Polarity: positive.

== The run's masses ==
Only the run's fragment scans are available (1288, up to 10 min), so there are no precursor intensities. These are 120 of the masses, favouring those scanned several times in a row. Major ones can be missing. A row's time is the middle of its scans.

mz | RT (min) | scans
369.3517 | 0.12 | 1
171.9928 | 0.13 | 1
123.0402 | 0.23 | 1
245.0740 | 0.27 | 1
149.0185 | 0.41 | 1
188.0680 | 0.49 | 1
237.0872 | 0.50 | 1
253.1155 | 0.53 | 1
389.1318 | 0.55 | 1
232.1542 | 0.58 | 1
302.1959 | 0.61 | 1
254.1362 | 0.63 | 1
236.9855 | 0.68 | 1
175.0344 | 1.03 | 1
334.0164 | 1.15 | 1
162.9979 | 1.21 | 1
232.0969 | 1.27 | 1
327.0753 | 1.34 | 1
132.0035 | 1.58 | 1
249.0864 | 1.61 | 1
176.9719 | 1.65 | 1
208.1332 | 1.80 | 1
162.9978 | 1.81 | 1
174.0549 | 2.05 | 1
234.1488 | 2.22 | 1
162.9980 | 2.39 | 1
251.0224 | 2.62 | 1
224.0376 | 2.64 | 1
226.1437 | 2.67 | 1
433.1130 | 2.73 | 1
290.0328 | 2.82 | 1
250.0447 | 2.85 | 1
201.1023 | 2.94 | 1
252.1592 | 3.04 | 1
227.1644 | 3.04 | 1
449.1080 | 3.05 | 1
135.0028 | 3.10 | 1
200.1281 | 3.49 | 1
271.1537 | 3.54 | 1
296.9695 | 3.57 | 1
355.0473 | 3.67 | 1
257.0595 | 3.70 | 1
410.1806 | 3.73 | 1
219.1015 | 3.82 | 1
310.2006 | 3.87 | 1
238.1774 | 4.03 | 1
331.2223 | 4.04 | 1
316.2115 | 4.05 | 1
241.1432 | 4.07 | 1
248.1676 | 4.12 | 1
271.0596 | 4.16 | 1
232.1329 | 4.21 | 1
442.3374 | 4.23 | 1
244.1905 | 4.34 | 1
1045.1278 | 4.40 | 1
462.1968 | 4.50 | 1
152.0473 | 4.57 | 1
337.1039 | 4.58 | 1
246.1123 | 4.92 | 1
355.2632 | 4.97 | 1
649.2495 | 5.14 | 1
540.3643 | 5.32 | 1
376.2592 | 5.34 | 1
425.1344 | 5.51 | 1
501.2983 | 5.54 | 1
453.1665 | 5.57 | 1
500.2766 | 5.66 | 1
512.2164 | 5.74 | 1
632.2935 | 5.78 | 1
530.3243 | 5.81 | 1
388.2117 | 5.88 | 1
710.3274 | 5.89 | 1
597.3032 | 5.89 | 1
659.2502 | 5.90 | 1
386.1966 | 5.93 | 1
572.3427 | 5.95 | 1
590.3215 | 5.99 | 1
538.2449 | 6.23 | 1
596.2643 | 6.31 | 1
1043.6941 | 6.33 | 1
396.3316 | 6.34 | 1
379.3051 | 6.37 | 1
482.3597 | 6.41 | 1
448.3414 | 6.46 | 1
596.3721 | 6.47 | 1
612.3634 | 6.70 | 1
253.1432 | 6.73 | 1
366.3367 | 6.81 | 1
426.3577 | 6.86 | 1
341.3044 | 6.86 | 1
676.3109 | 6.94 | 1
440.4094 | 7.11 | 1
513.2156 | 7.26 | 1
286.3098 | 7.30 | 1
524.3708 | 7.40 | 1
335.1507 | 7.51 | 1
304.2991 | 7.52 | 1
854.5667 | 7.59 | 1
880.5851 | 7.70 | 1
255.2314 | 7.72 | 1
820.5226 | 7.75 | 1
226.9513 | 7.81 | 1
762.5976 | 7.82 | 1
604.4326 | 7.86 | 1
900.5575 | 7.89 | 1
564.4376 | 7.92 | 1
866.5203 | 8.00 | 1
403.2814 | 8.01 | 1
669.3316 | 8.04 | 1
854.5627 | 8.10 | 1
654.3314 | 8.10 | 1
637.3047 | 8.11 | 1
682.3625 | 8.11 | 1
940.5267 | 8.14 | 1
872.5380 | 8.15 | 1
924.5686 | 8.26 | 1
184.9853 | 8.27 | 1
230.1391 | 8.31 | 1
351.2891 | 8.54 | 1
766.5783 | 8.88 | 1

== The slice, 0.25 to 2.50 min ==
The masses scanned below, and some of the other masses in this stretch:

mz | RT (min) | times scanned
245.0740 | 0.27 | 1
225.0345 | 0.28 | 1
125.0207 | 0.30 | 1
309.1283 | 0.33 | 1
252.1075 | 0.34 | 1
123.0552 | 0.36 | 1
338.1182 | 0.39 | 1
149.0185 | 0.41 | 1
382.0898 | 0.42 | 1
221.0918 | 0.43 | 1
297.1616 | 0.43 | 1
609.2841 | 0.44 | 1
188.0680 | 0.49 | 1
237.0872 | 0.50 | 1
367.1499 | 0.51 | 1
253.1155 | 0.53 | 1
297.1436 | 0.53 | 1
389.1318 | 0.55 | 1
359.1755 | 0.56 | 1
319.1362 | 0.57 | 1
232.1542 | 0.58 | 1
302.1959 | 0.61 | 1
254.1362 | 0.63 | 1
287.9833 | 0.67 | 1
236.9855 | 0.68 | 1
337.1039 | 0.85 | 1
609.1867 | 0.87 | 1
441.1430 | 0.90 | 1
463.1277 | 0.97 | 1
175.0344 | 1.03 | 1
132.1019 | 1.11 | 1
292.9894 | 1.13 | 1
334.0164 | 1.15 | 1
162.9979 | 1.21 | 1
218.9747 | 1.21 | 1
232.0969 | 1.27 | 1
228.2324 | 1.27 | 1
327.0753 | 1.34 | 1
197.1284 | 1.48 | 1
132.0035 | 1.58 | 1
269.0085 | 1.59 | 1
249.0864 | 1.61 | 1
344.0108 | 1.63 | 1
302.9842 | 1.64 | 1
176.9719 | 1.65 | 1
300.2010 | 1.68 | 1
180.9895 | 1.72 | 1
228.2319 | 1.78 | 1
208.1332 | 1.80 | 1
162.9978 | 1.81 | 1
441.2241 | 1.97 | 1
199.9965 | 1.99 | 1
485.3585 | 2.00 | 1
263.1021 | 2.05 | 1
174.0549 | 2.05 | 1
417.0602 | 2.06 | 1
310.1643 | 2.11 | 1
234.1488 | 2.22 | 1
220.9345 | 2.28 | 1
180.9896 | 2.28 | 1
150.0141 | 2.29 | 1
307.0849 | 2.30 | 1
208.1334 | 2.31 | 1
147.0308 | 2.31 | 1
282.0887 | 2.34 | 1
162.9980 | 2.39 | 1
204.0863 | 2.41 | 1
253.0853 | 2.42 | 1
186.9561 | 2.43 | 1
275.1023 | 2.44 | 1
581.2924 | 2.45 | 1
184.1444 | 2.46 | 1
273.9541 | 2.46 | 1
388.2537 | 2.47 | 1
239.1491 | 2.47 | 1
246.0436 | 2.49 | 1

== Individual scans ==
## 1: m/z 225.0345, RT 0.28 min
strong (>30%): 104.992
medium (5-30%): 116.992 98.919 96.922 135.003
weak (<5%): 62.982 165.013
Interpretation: Tentative formulas, best first: C7H14O4PS+, score 0.12. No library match.

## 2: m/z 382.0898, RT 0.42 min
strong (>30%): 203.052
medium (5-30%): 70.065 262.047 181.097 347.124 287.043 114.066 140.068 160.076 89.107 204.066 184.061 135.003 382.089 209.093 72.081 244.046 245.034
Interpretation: Ion formula probably C15H21KNO8+. This ion alone may not settle the call.

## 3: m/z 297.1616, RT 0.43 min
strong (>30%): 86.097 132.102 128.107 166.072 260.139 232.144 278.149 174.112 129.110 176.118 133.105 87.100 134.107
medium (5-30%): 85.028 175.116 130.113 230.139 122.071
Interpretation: Small ions: 132.102 C6H14NO2+, 128.107 C7H14NO+, 86.097 C5H12N+, 85.028 C4H5O2+. No formula scored well. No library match.

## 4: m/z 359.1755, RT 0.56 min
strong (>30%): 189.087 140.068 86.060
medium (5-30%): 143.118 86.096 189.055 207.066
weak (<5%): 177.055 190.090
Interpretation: Small ions: 143.118 C7H15N2O+, 86.096 C5H12N+, 86.060 C4H8NO+. No formula scored well. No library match.

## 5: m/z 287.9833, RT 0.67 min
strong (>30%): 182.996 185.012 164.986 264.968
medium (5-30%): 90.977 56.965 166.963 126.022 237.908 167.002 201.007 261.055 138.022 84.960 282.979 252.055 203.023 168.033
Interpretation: No formula scored well. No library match.

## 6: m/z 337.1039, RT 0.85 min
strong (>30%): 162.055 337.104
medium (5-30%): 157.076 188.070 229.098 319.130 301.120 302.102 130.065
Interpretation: Ion formula probably C18H18NaO5+. This ion alone may not settle the call. Some main peaks are unassigned, so the spectrum may be mixed.

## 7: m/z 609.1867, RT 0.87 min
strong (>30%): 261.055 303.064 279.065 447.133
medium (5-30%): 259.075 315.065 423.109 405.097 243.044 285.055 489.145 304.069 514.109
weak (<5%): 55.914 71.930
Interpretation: Mass differences fit C6H10O5 to 447.133. Tentative formulas, best first: C34H29N2O9+, score 0.21. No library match.

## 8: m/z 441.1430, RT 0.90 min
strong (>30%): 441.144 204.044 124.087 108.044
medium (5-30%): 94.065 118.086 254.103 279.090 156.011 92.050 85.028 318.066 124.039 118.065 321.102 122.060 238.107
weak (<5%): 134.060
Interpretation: Likely Cc1cc(C)nc(NS(=O)(=O)c2ccc(NC3OC(CO)C(O)C(O)C3O)cc2)n1 (C18H24N4O7S, [M+H]+). Confidence 0.72. Likely class: Benzene and substituted derivatives.
Peaks: 85.028 C4H5O2+; 92.050 C6H6N+; 94.065 C6H8N+; 108.044 C6H6NO+; 118.065 C8H8N+; 118.086 C5H12NO2+; 122.060 C7H8NO+; 124.039 C6H6NO2+; 124.087 C6H10N3+ (piece *Nc1nc(C)cc(C)n1); 134.060 C8H8NO+; 156.011 C6H6NO2S+; 238.107 C12H16NO4+; 254.103 C12H16NO5+ (piece *c1ccc(NC2OC(CO)C(O)C(O)C2O)cc1); 318.066 C12H16NO7S+ (piece *S(=O)(=O)c1ccc(NC2OC(CO)C(O)C(O)C2O)cc1); 441.144 C18H25N4O7S+ precursor
Chance of each structure for C18H24N4O7S [M+H]+: Cc1cc(C)nc(NS(=O)(=O)c2ccc(NC3OC(CO)C(O)C(O)C3O)cc2)n1 (72%); something else (28%)

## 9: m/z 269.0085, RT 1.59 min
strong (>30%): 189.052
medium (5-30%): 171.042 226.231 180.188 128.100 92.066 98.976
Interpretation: Ion formula probably C9H10NaO6S+. A better scan would help confirm this. Confidence 0.89.
Peaks: 171.042 C9H8NaO2+ loss of H2O4S; 189.052 C9H10NaO3+ loss of SO3

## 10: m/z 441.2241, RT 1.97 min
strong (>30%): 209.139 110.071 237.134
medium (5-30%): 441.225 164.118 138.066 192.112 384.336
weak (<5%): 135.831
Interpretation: [M+H]+ of C22H28N6O4; probably CC(C)C(NC(=O)C(N)Cc1cnc[nH]1)C(=O)NC(Cc1c[nH]c2ccccc12)C(=O)O or a near isomer. Confidence 0.78. Likely class: Polypeptides.
Peaks: 110.071 C5H8N3+; 138.066 C6H8N3O+; 164.118 C9H14N3+; 192.112 C10H14N3O+; 209.139 C10H17N4O+; 237.134 C11H17N4O2+; 441.225 C22H29N6O4+ precursor

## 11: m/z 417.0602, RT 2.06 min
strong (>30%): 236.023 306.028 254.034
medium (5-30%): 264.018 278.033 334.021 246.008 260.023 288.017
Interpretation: Tentative formulas, best first: C15H17N2O10S+, score 0.57. The first would be C15H16N2O10S as [M+H]+. If C15H17N2O10S+: fragments: 334.021 C14H8NO9+, 306.028 C10H12NO8S+, 288.017 C10H10NO7S+, 278.033 C9H12NO7S+, 264.018 C8H10NO7S+, 260.023 C9H10NO6S+, 254.034 C7H12NO7S+, 236.023 C7H10NO6S+. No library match.

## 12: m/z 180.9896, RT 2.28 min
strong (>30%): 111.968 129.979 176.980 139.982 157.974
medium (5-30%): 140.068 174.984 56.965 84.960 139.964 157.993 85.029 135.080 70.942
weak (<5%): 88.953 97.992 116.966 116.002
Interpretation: Reads as inorganic or metal-containing ion. Confidence 0.80.

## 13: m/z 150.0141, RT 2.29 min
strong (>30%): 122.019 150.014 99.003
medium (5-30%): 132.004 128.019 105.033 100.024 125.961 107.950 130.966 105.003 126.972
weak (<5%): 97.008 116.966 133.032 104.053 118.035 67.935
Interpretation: Mass differences fit H2O to 132.004, CO to 122.019. No formula scored well. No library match.

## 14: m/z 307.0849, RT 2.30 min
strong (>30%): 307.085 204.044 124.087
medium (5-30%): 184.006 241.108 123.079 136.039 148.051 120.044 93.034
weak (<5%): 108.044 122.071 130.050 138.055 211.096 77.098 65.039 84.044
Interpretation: Likely Cc1cc(C)nc(NS(=O)(=O)c2ccc(NC=O)cc2)n1 (C13H14N4O3S, [M+H]+). Confidence 0.73. Likely class: Benzene and substituted derivatives.
Peaks: 65.039 C5H5+; 84.044 C4H6NO+; 93.034 C6H5O+; 108.044 C6H6NO+ loss of C7H9N3O2S; 120.044 C7H6NO+ (piece *c1ccc(NC=O)cc1); 122.071 C6H8N3+ (piece *Nc1nc(C)cc(C)n1); 123.079 C6H9N3+•; 124.087 C6H10N3+ (piece *Nc1nc(C)cc(C)n1); 130.050 C5H8NO3+ loss of C8H7N3S; 136.039 C7H6NO2+ loss of C6H9N3OS; 138.055 C7H8NO2+ loss of C6H7N3OS; 148.051 C7H6N3O+ loss of C6H9NO2S; 184.006 C7H6NO3S+ (piece *S(=O)(=O)c1ccc(NC=O)cc1); 204.044 C6H10N3O3S+ loss of C7H5N; 241.108 C13H13N4O+ loss of H2O2S; 307.085 C13H15N4O3S+ precursor
Chance of each structure for C13H14N4O3S [M+H]+: Cc1cc(C)nc(NS(=O)(=O)c2ccc(NC=O)cc2)n1 (73%); something else (27%)

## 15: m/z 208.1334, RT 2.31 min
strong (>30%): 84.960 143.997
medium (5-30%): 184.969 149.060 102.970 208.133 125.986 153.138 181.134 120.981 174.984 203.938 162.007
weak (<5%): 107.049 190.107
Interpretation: Ion formula probably C12H18NO2+. Some main peaks are unassigned, so the spectrum may be mixed.

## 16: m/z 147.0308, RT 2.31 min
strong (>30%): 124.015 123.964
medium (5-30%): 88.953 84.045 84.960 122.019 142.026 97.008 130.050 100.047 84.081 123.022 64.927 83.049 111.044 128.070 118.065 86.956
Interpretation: Small ions: 84.045 C4H6NO+, 83.049 C5H7O+. No formula scored well. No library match.

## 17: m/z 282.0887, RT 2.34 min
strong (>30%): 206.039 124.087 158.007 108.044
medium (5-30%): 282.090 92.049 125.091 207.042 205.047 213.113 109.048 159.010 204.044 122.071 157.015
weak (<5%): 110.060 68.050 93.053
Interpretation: Small ions: 124.087 C6H10N3+, 122.071 C6H8N3+, 108.044 C6H6NO+, 92.049 C6H6N+. No formula scored well. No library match.

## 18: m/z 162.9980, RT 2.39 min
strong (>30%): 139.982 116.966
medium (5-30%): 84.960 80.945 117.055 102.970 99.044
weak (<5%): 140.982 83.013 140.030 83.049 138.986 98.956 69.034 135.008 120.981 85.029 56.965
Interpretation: Reads as inorganic or metal-containing ion. A better scan would help confirm this. Confidence 0.78.

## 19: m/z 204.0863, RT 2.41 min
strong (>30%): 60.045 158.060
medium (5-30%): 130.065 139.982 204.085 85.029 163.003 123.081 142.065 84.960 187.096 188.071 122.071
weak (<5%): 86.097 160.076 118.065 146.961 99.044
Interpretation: Ion formula probably C8H14NO5+. A better scan would help confirm this.

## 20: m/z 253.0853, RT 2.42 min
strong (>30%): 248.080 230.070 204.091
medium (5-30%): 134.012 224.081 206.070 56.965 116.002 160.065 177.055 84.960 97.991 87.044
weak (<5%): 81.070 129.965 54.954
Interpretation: Probably not a sample metabolite as such: calcium adduct ion, CaC10H17N2O3+. Confidence 0.87.

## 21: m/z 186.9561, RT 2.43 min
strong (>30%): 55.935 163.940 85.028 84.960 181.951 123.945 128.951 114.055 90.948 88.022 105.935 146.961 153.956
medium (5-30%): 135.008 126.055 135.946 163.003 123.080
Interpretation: Reads as inorganic or metal-containing ion. Confidence 0.80.

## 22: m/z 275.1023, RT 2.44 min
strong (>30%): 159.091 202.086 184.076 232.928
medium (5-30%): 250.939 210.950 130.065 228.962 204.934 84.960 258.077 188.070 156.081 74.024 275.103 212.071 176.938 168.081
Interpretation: Reads as metal adduct ion. Confidence 0.53.

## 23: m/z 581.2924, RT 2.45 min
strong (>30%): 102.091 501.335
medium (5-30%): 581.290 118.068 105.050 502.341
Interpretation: Mass differences fit SO3 to 501.335. Small ions: 102.091 C5H12NO+. No formula scored well. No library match.

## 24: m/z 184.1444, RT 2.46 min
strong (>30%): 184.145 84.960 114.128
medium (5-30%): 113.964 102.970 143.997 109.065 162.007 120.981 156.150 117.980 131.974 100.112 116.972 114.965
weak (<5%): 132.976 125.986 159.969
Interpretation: Ion formula probably C9H18N3O+.

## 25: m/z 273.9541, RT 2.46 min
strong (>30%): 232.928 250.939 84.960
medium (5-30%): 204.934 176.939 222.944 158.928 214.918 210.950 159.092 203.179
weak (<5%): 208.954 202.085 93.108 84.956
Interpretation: Reads as inorganic or metal-containing ion. Confidence 0.80.

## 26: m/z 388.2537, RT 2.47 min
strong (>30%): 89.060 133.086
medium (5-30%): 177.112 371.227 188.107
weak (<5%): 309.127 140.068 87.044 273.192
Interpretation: Likely Octaethylene glycol, OCCOCCOCCOCCOCCOCCOCCOCCO (C16H34O9, [M+NH4]+). Confidence 0.72. Likely class: Organooxygen compounds.
Peaks: 89.060 C4H9O2+ (piece *CCOCCO); 133.086 C6H13O3+ (piece *CCOCCOCCO); 177.112 C8H17O4+ (piece *CCOCCOCCOCCO); 188.107 C12H14NO+; 371.227 C16H35O9+ loss of NH3
Chance of each structure for C16H34O9 [M+NH4]+: Octaethylene glycol, OCCOCCOCCOCCOCCOCCOCCOCCO (72%); something else (28%)

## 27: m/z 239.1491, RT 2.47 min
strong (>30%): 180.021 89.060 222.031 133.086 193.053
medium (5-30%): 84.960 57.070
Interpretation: Ion formula probably C10H23O6+. Some main peaks are unassigned, so the spectrum may be mixed.

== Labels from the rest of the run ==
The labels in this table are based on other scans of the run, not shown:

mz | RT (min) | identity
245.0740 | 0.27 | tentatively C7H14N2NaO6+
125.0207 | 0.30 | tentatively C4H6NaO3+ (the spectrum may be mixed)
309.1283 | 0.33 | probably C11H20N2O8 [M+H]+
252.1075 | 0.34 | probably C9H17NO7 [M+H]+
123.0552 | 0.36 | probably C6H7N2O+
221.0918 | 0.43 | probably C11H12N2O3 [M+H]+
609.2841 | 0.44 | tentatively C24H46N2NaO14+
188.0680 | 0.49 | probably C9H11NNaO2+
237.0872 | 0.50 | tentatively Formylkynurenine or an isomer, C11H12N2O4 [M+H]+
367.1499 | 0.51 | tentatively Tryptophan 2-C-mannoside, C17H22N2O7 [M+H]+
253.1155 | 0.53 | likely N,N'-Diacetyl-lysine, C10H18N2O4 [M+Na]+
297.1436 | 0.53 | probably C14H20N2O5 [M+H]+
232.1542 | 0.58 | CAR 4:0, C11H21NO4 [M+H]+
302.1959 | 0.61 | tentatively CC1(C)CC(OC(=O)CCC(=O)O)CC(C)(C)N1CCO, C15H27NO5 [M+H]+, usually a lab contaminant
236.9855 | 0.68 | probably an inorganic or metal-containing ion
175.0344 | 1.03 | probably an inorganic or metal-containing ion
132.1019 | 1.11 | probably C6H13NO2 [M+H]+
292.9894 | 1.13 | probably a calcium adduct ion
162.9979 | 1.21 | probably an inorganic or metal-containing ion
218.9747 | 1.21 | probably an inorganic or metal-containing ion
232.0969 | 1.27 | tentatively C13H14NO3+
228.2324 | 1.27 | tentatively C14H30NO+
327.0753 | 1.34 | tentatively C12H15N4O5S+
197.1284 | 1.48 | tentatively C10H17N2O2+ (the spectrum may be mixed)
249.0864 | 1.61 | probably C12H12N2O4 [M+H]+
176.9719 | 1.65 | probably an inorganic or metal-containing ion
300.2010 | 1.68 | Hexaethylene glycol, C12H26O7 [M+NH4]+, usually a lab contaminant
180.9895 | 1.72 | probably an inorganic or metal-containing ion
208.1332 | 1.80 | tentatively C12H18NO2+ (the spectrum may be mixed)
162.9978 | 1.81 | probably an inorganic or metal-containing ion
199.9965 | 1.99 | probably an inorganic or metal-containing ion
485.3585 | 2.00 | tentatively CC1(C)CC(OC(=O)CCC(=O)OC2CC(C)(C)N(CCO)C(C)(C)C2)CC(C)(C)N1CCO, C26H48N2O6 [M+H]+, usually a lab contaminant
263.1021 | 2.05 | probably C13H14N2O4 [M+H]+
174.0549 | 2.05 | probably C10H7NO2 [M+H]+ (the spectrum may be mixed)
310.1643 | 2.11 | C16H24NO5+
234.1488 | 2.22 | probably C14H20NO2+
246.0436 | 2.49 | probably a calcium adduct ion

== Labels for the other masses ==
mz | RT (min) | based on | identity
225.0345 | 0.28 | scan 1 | unknown
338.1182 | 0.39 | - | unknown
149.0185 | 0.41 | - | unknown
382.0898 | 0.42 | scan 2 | tentatively C15H21KNO8+
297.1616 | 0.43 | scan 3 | unknown
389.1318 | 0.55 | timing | probably [M+Na]+ of the molecule that gives 367.1499 (tentatively Tryptophan 2-C-mannoside)
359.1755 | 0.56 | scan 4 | unknown
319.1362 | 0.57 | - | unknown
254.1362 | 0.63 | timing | probably [M+Na]+ of the molecule that gives 232.1542 (CAR 4:0)
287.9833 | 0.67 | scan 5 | unknown
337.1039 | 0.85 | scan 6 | tentatively C18H18NaO5+ (the spectrum may be mixed)
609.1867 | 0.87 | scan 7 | unknown
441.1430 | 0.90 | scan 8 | likely Cc1cc(C)nc(NS(=O)(=O)c2ccc(NC3OC(CO)C(O)C(O)C3O)cc2)n1, C18H24N4O7S [M+H]+
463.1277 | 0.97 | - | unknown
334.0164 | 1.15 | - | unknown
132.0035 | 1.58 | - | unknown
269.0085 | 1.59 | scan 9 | tentatively C9H10NaO6S+
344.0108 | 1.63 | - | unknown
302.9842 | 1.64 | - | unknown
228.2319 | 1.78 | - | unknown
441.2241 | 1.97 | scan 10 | likely CC(C)C(NC(=O)C(N)Cc1cnc[nH]1)C(=O)NC(Cc1c[nH]c2ccccc12)C(=O)O or an isomer, C22H28N6O4 [M+H]+
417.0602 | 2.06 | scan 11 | unknown
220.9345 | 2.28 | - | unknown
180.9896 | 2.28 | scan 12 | probably an inorganic or metal-containing ion
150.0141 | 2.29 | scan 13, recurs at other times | unknown (perhaps background, or a peak's tail)
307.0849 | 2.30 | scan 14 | likely Cc1cc(C)nc(NS(=O)(=O)c2ccc(NC=O)cc2)n1, C13H14N4O3S [M+H]+
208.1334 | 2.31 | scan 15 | tentatively C12H18NO2+ (the spectrum may be mixed)
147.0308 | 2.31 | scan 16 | unknown
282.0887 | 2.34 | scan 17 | unknown
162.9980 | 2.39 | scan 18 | probably an inorganic or metal-containing ion
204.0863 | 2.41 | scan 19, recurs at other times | tentatively C8H14NO5+ (perhaps background, or a peak's tail)
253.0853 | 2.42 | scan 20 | probably a calcium adduct ion
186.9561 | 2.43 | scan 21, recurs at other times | probably an inorganic or metal-containing ion (perhaps background, or a peak's tail)
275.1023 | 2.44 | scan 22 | probably a metal adduct ion
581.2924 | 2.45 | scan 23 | unknown
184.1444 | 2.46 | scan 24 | tentatively C9H18N3O+
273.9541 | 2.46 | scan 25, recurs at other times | probably an inorganic or metal-containing ion (perhaps background, or a peak's tail)
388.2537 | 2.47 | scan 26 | likely Octaethylene glycol, C16H34O9 [M+NH4]+, usually a lab contaminant
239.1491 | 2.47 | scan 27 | tentatively C10H23O6+ (the spectrum may be mixed)

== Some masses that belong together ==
- At 0.51 min, 2 masses probably come from one molecule, tentatively Tryptophan 2-C-mannoside (C17H22N2O7): 367.1499 [M+H]+ and 389.1318 [M+Na]+.
- At 0.58 min, 2 masses probably come from one molecule, CAR 4:0 (C11H21NO4): 232.1542 [M+H]+ and 254.1362 [M+Na]+.